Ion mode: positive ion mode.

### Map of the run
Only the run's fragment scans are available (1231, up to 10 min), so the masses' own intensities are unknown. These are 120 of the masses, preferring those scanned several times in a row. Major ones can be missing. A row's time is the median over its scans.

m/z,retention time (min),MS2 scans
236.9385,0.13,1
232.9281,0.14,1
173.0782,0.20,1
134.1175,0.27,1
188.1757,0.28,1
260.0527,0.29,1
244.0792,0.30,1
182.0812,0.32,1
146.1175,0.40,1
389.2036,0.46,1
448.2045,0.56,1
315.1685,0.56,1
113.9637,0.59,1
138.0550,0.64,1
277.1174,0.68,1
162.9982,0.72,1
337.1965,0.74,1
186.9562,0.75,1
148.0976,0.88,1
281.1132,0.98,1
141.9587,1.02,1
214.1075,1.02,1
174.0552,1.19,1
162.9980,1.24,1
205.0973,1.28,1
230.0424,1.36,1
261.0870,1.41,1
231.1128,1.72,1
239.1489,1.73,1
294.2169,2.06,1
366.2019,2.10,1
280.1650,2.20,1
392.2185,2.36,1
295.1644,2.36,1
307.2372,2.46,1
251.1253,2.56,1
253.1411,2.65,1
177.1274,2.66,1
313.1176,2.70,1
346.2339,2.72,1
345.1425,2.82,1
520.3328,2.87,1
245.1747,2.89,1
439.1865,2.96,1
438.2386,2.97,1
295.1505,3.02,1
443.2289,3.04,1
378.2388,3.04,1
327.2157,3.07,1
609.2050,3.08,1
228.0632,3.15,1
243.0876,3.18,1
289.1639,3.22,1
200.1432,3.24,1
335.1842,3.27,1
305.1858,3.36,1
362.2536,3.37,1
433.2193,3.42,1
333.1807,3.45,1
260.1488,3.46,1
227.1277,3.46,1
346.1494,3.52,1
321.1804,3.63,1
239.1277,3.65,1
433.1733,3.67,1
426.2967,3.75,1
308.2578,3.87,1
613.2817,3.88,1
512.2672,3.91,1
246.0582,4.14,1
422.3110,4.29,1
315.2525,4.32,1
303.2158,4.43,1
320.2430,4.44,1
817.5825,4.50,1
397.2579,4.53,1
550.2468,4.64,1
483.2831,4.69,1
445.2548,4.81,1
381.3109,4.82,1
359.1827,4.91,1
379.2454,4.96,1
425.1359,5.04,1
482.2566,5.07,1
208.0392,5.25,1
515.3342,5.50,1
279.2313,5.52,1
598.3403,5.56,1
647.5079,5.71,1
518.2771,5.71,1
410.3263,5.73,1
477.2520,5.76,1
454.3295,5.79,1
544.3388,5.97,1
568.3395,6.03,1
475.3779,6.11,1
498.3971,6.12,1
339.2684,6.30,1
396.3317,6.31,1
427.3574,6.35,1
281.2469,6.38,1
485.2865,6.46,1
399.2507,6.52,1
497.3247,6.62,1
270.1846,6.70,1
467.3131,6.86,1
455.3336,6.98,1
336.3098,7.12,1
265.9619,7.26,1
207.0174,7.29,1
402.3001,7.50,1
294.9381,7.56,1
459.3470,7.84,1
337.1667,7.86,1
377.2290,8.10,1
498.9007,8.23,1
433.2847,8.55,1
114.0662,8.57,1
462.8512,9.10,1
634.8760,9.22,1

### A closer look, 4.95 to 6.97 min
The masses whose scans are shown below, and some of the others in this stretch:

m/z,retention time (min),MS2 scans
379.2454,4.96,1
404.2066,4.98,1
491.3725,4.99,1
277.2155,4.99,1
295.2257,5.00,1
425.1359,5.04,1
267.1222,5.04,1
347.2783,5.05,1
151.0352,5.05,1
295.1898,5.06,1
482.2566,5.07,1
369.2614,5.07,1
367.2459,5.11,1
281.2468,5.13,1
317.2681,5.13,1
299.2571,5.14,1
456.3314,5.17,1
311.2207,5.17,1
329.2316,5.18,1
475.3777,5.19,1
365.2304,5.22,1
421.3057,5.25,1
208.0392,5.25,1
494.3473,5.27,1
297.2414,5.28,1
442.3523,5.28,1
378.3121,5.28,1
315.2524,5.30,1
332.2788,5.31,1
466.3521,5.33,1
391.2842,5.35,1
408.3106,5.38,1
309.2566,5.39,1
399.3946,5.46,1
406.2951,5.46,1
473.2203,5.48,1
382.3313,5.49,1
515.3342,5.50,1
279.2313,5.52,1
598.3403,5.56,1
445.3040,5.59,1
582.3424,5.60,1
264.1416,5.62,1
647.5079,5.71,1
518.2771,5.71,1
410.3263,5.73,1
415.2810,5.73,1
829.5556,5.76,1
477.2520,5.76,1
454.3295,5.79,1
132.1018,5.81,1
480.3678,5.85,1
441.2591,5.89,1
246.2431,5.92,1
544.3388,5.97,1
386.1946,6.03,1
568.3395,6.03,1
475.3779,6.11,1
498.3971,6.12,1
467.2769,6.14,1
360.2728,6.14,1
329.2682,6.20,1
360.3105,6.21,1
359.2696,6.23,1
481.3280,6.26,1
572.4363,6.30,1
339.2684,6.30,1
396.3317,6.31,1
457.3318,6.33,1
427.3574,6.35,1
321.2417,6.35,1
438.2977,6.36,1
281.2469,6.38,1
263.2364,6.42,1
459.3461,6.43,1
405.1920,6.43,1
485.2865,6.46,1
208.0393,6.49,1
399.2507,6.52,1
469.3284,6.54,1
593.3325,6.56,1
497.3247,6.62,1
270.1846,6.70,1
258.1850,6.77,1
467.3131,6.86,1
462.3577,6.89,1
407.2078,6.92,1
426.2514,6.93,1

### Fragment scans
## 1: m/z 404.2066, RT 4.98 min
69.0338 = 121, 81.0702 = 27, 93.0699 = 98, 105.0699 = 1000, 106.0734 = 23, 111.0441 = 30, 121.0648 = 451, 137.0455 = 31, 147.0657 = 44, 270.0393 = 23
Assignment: Likely formula C22H26O6 ([M+NH4]+, ion C22H30NO6+). Estimated probability 0.96.
Possible structures for C22H26O6 [M+NH4]+ (probability): Cc1ccc(C2OC3COC(c4ccc(C)cc4)OC3C(C(O)CO)O2)cc1, p=0.47 | Cc1ccc(C2OCC(C(O)C(O)C3COC(c4ccc(C)cc4)O3)O2)cc1, p=0.09 | Cc1ccccc1C1OC2COC(c3ccccc3C)OC2C(C(O)CO)O1, p=0.04 | Cc1ccc(C2OCC(C3OC(c4ccc(C)cc4)OC3C(O)CO)O2)cc1, p=0.03 | none of these, p=0.37

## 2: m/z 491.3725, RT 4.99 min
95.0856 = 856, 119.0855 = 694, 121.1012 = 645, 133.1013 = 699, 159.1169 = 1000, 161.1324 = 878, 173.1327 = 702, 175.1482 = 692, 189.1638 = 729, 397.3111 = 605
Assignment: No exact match. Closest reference: Protopanaxatriol, CC(C)=CCCC(C)(O)C1CCC2(C)C1C(O)CC1C3(C)CCC(O)C(C)(C)C3C(O)CC12C ([M+H]+ 477.3938), shifted by +13.9793 (+O -H2). Ion C30H51O5+, neutral C30H50O5. The link is tentative.

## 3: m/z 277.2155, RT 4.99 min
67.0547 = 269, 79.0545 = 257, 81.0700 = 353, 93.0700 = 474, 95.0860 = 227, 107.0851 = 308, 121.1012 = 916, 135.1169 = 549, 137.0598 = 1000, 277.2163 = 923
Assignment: Ion formula C18H29O2+; adduct and structure open. Estimated probability 1.00. Likely class: Fatty Acyls.

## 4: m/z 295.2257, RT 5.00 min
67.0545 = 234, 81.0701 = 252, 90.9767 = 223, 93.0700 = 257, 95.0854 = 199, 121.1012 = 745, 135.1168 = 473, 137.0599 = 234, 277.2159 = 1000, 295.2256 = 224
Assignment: Ion formula C18H31O3+; adduct and structure open. Estimated probability 1.00.

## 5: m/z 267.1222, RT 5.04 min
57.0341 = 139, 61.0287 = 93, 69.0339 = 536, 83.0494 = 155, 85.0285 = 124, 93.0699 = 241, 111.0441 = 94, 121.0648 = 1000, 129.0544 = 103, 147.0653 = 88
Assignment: Ion formula C14H19O5+; adduct and structure open. Estimated probability 1.00.
Possible structures for C14H20O6 [M+H-H2O]+ (probability): Cc1ccc(C2OC(CO)C(O)C(C(O)CO)O2)cc1, p=0.06 | Cc1ccc(C2OCC(O)C(C(O)C(O)CO)O2)cc1, p=0.06 | none of these, p=0.88

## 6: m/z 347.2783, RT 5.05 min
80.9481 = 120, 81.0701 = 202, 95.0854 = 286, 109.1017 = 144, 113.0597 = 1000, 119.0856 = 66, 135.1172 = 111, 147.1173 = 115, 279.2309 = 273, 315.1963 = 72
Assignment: Likely formula C19H38O5 ([M+H]+, ion C19H39O5+). Estimated probability 0.95. Likely class: Fatty Acyls.

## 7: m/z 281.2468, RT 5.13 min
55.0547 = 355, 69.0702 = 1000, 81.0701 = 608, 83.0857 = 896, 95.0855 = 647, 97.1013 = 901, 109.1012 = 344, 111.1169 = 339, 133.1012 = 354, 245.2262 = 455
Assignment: Ion formula C18H33O2+; adduct and structure open. Estimated probability 1.00. Likely class: Fatty Acyls.

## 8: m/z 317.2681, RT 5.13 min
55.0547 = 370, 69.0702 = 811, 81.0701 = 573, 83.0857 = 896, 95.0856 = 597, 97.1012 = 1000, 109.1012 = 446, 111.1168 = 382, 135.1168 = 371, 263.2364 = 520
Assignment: Likely formula C18H36O4 ([M+H]+, ion C18H37O4+). Estimated probability 0.97. Likely class: Fatty Acyls.

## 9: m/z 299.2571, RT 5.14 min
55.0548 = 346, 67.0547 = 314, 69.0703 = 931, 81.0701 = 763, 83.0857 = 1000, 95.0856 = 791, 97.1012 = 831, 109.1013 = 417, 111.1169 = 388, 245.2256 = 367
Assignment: Comes out with scan 8, and the two masses fit one molecule, C18H36O4, as [M+H]+ there and [M+H-H2O]+ here. So this ion is probably C18H35O3+.

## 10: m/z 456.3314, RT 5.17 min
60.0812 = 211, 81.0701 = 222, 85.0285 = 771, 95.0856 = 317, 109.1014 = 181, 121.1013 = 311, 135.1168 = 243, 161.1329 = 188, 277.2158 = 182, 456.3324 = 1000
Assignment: Level 3: CAR 18:2;O2 | C25H45NO6 | [M+H]+. Only the carbons, unsaturation and extra oxygens of the chain are known.

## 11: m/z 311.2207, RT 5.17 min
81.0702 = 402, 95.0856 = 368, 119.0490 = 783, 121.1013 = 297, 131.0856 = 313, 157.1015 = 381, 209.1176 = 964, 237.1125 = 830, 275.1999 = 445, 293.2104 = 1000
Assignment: Ion formula C18H31O4+; adduct and structure open. Estimated probability 0.93.

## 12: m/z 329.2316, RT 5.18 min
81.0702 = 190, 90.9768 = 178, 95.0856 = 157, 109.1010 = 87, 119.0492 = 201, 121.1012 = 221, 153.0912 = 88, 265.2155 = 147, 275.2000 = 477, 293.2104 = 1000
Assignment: Ion formula C18H33O5+; adduct and structure open. Estimated probability 1.00. Likely class: Fatty Acyls.

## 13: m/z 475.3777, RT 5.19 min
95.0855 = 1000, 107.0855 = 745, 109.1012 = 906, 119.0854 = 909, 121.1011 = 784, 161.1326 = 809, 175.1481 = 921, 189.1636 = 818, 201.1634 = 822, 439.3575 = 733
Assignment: Ion formula C30H51O4+; adduct and structure open. Estimated probability 1.00. Likely class: Prenol lipids.

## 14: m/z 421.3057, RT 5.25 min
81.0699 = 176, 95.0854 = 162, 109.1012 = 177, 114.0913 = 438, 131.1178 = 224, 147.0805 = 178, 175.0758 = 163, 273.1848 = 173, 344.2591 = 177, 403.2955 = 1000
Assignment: Likely formula C24H40N2O4 ([M+H]+, ion C24H41N2O4+). Estimated probability 0.82.

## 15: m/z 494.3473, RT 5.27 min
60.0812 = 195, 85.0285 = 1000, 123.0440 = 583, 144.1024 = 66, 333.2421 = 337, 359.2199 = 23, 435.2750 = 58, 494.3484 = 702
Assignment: Fragments are those of a acylcarnitine. Mass fits CAR 21:4;O2, C28H47NO6, as [M+H]+.

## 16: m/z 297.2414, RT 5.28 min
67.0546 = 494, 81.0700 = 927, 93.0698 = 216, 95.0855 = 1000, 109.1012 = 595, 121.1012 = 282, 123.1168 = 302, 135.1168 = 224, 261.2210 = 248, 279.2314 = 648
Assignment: Ion formula C18H33O3+; adduct and structure open. Estimated probability 1.00.

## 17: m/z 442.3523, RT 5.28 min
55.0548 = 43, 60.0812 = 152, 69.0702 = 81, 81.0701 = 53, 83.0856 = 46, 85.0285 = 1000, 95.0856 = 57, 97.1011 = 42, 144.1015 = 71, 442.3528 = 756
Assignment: Level 3: CAR 18:1;O | C25H47NO5 | [M+H]+.

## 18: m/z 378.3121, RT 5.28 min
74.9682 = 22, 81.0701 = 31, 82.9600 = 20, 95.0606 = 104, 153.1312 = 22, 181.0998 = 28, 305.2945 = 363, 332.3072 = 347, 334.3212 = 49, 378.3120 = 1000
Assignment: Likely formula C22H39N3O2 ([M+H]+, ion C22H40N3O2+). Estimated probability 0.93. Likely class: Carboxylic acids and derivatives.
Possible structures for C22H39N3O2 [M+H]+ (probability): CCCCCCCCCCCCCCCC1NC(C(=O)O)Cc2[nH]cnc21 (in silico), p=0.19 | none of these, p=0.81

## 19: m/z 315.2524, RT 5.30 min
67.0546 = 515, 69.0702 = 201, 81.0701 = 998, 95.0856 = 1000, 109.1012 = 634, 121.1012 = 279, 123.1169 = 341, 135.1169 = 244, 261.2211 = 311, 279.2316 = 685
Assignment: Likely formula C18H34O4 ([M+H]+, ion C18H35O4+). Estimated probability 0.81.
Possible structures for C18H34O4 [M+H]+ (probability): 18-hydroxy-(9,10)-epoxy-octadecanoate, O=C(O)CCCCCCCC1OC1CCCCCCCCO, p=0.10 | none of these, p=0.90

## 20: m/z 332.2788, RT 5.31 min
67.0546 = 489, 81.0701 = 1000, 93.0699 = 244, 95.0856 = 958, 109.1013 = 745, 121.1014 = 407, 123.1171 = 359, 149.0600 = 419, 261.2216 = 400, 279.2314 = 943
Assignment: Comes out with scan 19, and the two masses fit one molecule, C18H34O4, as [M+H]+ there and [M+NH4]+ here. So this ion is probably C18H38NO4+.

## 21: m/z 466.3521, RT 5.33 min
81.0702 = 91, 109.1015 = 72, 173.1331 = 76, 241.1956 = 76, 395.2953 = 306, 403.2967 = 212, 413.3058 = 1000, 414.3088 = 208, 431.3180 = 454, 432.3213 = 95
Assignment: Likely formula C27H44O5 ([M+NH4]+, ion C27H48NO5+). Estimated probability 0.94. Likely class: Steroids and steroid derivatives.
Possible structures for C27H44O5 [M+NH4]+ (probability): CC(=CCCC(C)C1CCC2C3C(O)CC4CC(O)CCC4(C)C3CC(O)C12C)C(=O)O, p=0.10 | CC(CCC(O)C(C)C(=O)O)C1CCC2C3C(O)C=C4CC(O)CCC4(C)C3CCC12C, p=0.07 | none of these, p=0.83

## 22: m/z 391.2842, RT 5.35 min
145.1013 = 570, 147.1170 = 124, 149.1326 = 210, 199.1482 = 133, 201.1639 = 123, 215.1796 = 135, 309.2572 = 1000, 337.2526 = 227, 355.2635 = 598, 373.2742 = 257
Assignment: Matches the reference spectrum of 12-Ketolithocholic acid. Formula C24H38O4, ion [M+H]+, structure CC(CCC(=O)O)C1CCC2C3CCC4CC(O)CCC4(C)C3CC(=O)C12C. Belongs to Lipids and lipid-like molecules / Steroids and steroid derivatives.

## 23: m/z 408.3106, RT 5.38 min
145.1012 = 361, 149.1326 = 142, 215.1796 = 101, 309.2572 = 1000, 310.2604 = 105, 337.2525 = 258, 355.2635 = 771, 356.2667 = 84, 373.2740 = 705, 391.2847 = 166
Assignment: Formula C24H38O4, ion [M+NH4]+. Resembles 12-Ketolithocholic acid (CC(CCC(=O)O)C1CCC2C3CCC4CC(O)CCC4(C)C3CC(=O)C12C) but not peak for peak; possibly an isomer. Compound class: Lipids and lipid-like molecules > Steroids and steroid derivatives.

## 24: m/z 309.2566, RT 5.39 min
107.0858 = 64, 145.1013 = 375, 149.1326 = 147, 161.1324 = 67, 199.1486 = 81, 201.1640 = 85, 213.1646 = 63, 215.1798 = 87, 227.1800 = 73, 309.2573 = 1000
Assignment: Ion formula C23H33+; adduct and structure open. May be an in-source fragment. Estimated probability 0.97.

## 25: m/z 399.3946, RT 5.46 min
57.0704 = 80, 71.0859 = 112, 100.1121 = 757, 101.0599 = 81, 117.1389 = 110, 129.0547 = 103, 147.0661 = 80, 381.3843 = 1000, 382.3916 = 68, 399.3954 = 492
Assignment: Likely formula C24H50N2O2 ([M+H]+, ion C24H51N2O2+). Estimated probability 0.98. Likely class: Fatty Acyls.

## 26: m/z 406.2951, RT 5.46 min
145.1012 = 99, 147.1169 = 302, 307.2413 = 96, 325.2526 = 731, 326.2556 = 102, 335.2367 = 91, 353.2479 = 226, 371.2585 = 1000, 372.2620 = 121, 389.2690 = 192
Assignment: Ion formula C24H40NO4+; adduct and structure open. Estimated probability 1.00. Likely class: Steroids and steroid derivatives.

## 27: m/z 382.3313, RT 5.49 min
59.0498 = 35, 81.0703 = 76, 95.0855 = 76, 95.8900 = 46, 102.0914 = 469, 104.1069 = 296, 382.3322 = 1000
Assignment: Ion formula C23H44NO3+; adduct and structure open. Estimated probability 1.00. Likely class: Fatty Acyls.

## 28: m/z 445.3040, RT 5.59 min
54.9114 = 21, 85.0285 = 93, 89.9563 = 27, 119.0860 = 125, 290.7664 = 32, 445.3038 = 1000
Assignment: Ion formula C24H42N2NaO4+; adduct and structure open. This ion alone may not settle the call. Estimated probability 0.90.

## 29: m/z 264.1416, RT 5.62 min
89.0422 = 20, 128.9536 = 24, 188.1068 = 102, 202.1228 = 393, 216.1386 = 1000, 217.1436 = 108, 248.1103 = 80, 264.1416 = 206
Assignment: Formula C15H21NOS ([M+H]+), rings plus double bonds: 6. No structure assigned.

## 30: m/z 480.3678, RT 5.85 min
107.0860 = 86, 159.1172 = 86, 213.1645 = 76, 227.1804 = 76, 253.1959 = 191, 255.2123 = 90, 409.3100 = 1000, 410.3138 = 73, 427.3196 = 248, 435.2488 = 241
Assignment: Likely formula C28H46O5 ([M+NH4]+, ion C28H50NO5+). Estimated probability 0.88. Likely class: Steroids and steroid derivatives.
Possible structures for C28H46O5 [M+NH4]+ (probability): CC(C=CC(C)C1CCC2C3C(O)CC4CC(O)CCC4(C)C3CC(O)C12C)C(C)C(=O)O, p=0.12 | CC(=CCCC(C)C1CCC2C3C(O)CC4CC(O)CC(C)C4(C)C3CC(O)C12C)C(=O)O, p=0.05 | Methyl-3,7,12-trihydroxycholest-24-ene-26-oate, COC(=O)C(C)=CCCC(C)C1CCC2C3C(O)CC4CC(O)CCC4(C)C3CC(O)C12C, p=0.05 | CC(C)C(C=CC(C)C1CCC2C3C(O)CC4CC(O)CCC4(C)C3CC(O)C12C)C(=O)O, p=0.03 | none of these, p=0.75

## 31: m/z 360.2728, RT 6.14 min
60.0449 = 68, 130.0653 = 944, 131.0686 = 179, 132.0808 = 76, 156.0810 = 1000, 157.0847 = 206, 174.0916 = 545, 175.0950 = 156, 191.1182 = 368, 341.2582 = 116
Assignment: Best ion formula, uncertain: C19H38NO5+. A better scan would help confirm this. Estimated probability 0.52.

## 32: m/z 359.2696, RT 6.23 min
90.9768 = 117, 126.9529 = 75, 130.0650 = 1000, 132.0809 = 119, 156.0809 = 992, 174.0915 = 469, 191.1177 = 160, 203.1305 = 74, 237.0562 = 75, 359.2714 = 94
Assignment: Likely formula C22H34N2O2 ([M+H]+, ion C22H35N2O2+). Estimated probability 0.96. Likely class: Indoles and derivatives.
Possible structures for C22H34N2O2 [M+H]+ (probability): CCCCCCCCCCC(=O)NC(CO)Cc1c[nH]c2ccccc12 (in silico), p=0.21 | none of these, p=0.79

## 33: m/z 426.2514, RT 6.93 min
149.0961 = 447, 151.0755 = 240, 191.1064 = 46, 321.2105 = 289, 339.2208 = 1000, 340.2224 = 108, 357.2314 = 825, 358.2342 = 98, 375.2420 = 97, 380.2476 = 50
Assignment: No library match. Ranked ion formulas (unconfirmed): C21H37N3O4P+, score 0.17. Low-mass fragments fit 149.0961 C10H13O+.

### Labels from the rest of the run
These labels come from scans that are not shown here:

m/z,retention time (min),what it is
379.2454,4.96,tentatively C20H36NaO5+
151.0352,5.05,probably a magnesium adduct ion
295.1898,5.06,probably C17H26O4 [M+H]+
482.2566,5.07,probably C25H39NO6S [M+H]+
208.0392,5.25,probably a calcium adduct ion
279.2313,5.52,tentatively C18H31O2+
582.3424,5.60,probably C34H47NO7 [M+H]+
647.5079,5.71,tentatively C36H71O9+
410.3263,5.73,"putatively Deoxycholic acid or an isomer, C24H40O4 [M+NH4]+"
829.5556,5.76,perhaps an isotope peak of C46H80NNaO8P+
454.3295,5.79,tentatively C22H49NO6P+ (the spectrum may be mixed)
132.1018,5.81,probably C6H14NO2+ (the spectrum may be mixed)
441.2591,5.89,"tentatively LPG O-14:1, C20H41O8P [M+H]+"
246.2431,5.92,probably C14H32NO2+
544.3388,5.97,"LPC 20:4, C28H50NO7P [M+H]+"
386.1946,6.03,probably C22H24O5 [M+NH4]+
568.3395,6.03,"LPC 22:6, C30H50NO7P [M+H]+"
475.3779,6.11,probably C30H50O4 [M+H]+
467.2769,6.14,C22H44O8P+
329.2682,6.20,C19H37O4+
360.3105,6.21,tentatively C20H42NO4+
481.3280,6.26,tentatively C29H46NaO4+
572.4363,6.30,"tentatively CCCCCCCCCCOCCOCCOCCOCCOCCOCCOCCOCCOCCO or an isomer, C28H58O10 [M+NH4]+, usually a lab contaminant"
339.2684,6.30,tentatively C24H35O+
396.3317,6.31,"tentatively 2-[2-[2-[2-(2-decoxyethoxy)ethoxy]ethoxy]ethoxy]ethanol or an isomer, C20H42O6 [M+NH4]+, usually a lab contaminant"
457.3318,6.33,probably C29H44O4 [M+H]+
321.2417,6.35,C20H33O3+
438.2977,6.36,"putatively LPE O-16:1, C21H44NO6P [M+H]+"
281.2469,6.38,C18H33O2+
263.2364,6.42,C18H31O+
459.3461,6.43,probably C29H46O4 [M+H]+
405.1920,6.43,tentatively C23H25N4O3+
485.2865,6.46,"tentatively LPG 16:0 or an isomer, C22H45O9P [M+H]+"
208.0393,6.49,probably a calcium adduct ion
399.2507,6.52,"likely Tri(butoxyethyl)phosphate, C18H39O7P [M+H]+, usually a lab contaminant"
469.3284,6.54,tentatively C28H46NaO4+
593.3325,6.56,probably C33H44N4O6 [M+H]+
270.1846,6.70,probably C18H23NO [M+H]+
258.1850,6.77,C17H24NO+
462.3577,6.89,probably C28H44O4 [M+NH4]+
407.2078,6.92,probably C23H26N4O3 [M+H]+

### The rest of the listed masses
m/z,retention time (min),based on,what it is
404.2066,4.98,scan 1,probably C22H26O6 [M+NH4]+
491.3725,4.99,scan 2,probably C30H50O5 [M+H]+
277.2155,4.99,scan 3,C18H29O2+
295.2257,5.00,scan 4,C18H31O3+
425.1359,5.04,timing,probably [M+K]+ of the molecule that gives 404.2066 (C22H26O6)
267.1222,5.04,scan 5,C14H19O5+
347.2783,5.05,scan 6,probably C19H38O5 [M+H]+
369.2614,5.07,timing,probably [M+Na]+ of the molecule that gives 347.2783 (C19H38O5)
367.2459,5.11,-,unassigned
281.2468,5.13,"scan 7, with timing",probably [M+H-2H2O]+ of the molecule that gives 317.2681 (C18H36O4)
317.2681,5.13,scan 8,probably C18H36O4 [M+H]+
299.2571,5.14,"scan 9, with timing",probably [M+H-H2O]+ of the molecule that gives 317.2681 (C18H36O4)
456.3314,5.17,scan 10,"CAR 18:2;O2, C25H45NO6 [M+H]+"
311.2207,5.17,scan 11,C18H31O4+
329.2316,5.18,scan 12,C18H33O5+
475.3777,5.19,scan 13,C30H51O4+
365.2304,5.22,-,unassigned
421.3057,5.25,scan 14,probably C24H40N2O4 [M+H]+
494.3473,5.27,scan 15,"CAR 21:4;O2, C28H47NO6 [M+H]+"
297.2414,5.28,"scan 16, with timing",probably [M+H-H2O]+ of the molecule that gives 315.2524 (C18H34O4)
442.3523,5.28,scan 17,"CAR 18:1;O, C25H47NO5 [M+H]+"
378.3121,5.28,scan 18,probably C22H39N3O2 [M+H]+
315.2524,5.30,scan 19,probably C18H34O4 [M+H]+
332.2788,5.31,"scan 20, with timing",probably [M+NH4]+ of the molecule that gives 315.2524 (C18H34O4)
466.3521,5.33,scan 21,probably C27H44O5 [M+NH4]+
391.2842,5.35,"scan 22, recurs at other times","putatively 12-Ketolithocholic acid, C24H38O4 [M+H]+ (perhaps background, or a peak's tail)"
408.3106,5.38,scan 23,"tentatively 12-Ketolithocholic acid or an isomer, C24H38O4 [M+NH4]+"
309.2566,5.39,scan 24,probably C23H33+
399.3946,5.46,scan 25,probably C24H50N2O2 [M+H]+
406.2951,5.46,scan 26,C24H40NO4+
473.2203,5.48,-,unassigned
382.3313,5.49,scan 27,C23H44NO3+
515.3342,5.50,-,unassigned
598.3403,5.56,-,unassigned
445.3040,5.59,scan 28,probably C24H42N2NaO4+
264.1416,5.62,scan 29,probably C15H21NOS [M+H]+
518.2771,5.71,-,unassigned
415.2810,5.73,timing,probably [M+Na]+ of the molecule that gives 410.3263 (putatively Deoxycholic acid or an isomer)
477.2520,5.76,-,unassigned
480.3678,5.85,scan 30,probably C28H46O5 [M+NH4]+
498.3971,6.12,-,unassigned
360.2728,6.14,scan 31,tentatively C19H38NO5+
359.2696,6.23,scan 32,probably C22H34N2O2 [M+H]+
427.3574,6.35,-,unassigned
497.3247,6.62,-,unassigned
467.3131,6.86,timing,probably [M+Na]+ of the molecule that gives 462.3577 (C28H44O4)
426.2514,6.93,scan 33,unassigned

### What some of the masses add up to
- At 4.98 min, 2 masses probably come from one molecule, C22H26O6: 404.2066 [M+NH4]+ and 425.1359 [M+K]+.
- At 5.05 min, 2 masses probably come from one molecule, C19H38O5: 347.2783 [M+H]+ and 369.2614 [M+Na]+.
- At 5.13 min, 3 masses probably come from one molecule, C18H36O4: 317.2681 [M+H]+, 299.2571 [M+H-H2O]+ and 281.2468 [M+H-2H2O]+.
- At 5.30 min, 3 masses probably come from one molecule, C18H34O4: 315.2524 [M+H]+, 332.2788 [M+NH4]+ and 297.2414 [M+H-H2O]+.
- At 5.73 min, 2 masses probably come from one molecule, putatively Deoxycholic acid or an isomer (C24H40O4): 410.3263 [M+NH4]+ and 415.2810 [M+Na]+.
- At 6.89 min, 2 masses probably come from one molecule, C28H44O4: 462.3577 [M+NH4]+ and 467.3131 [M+Na]+.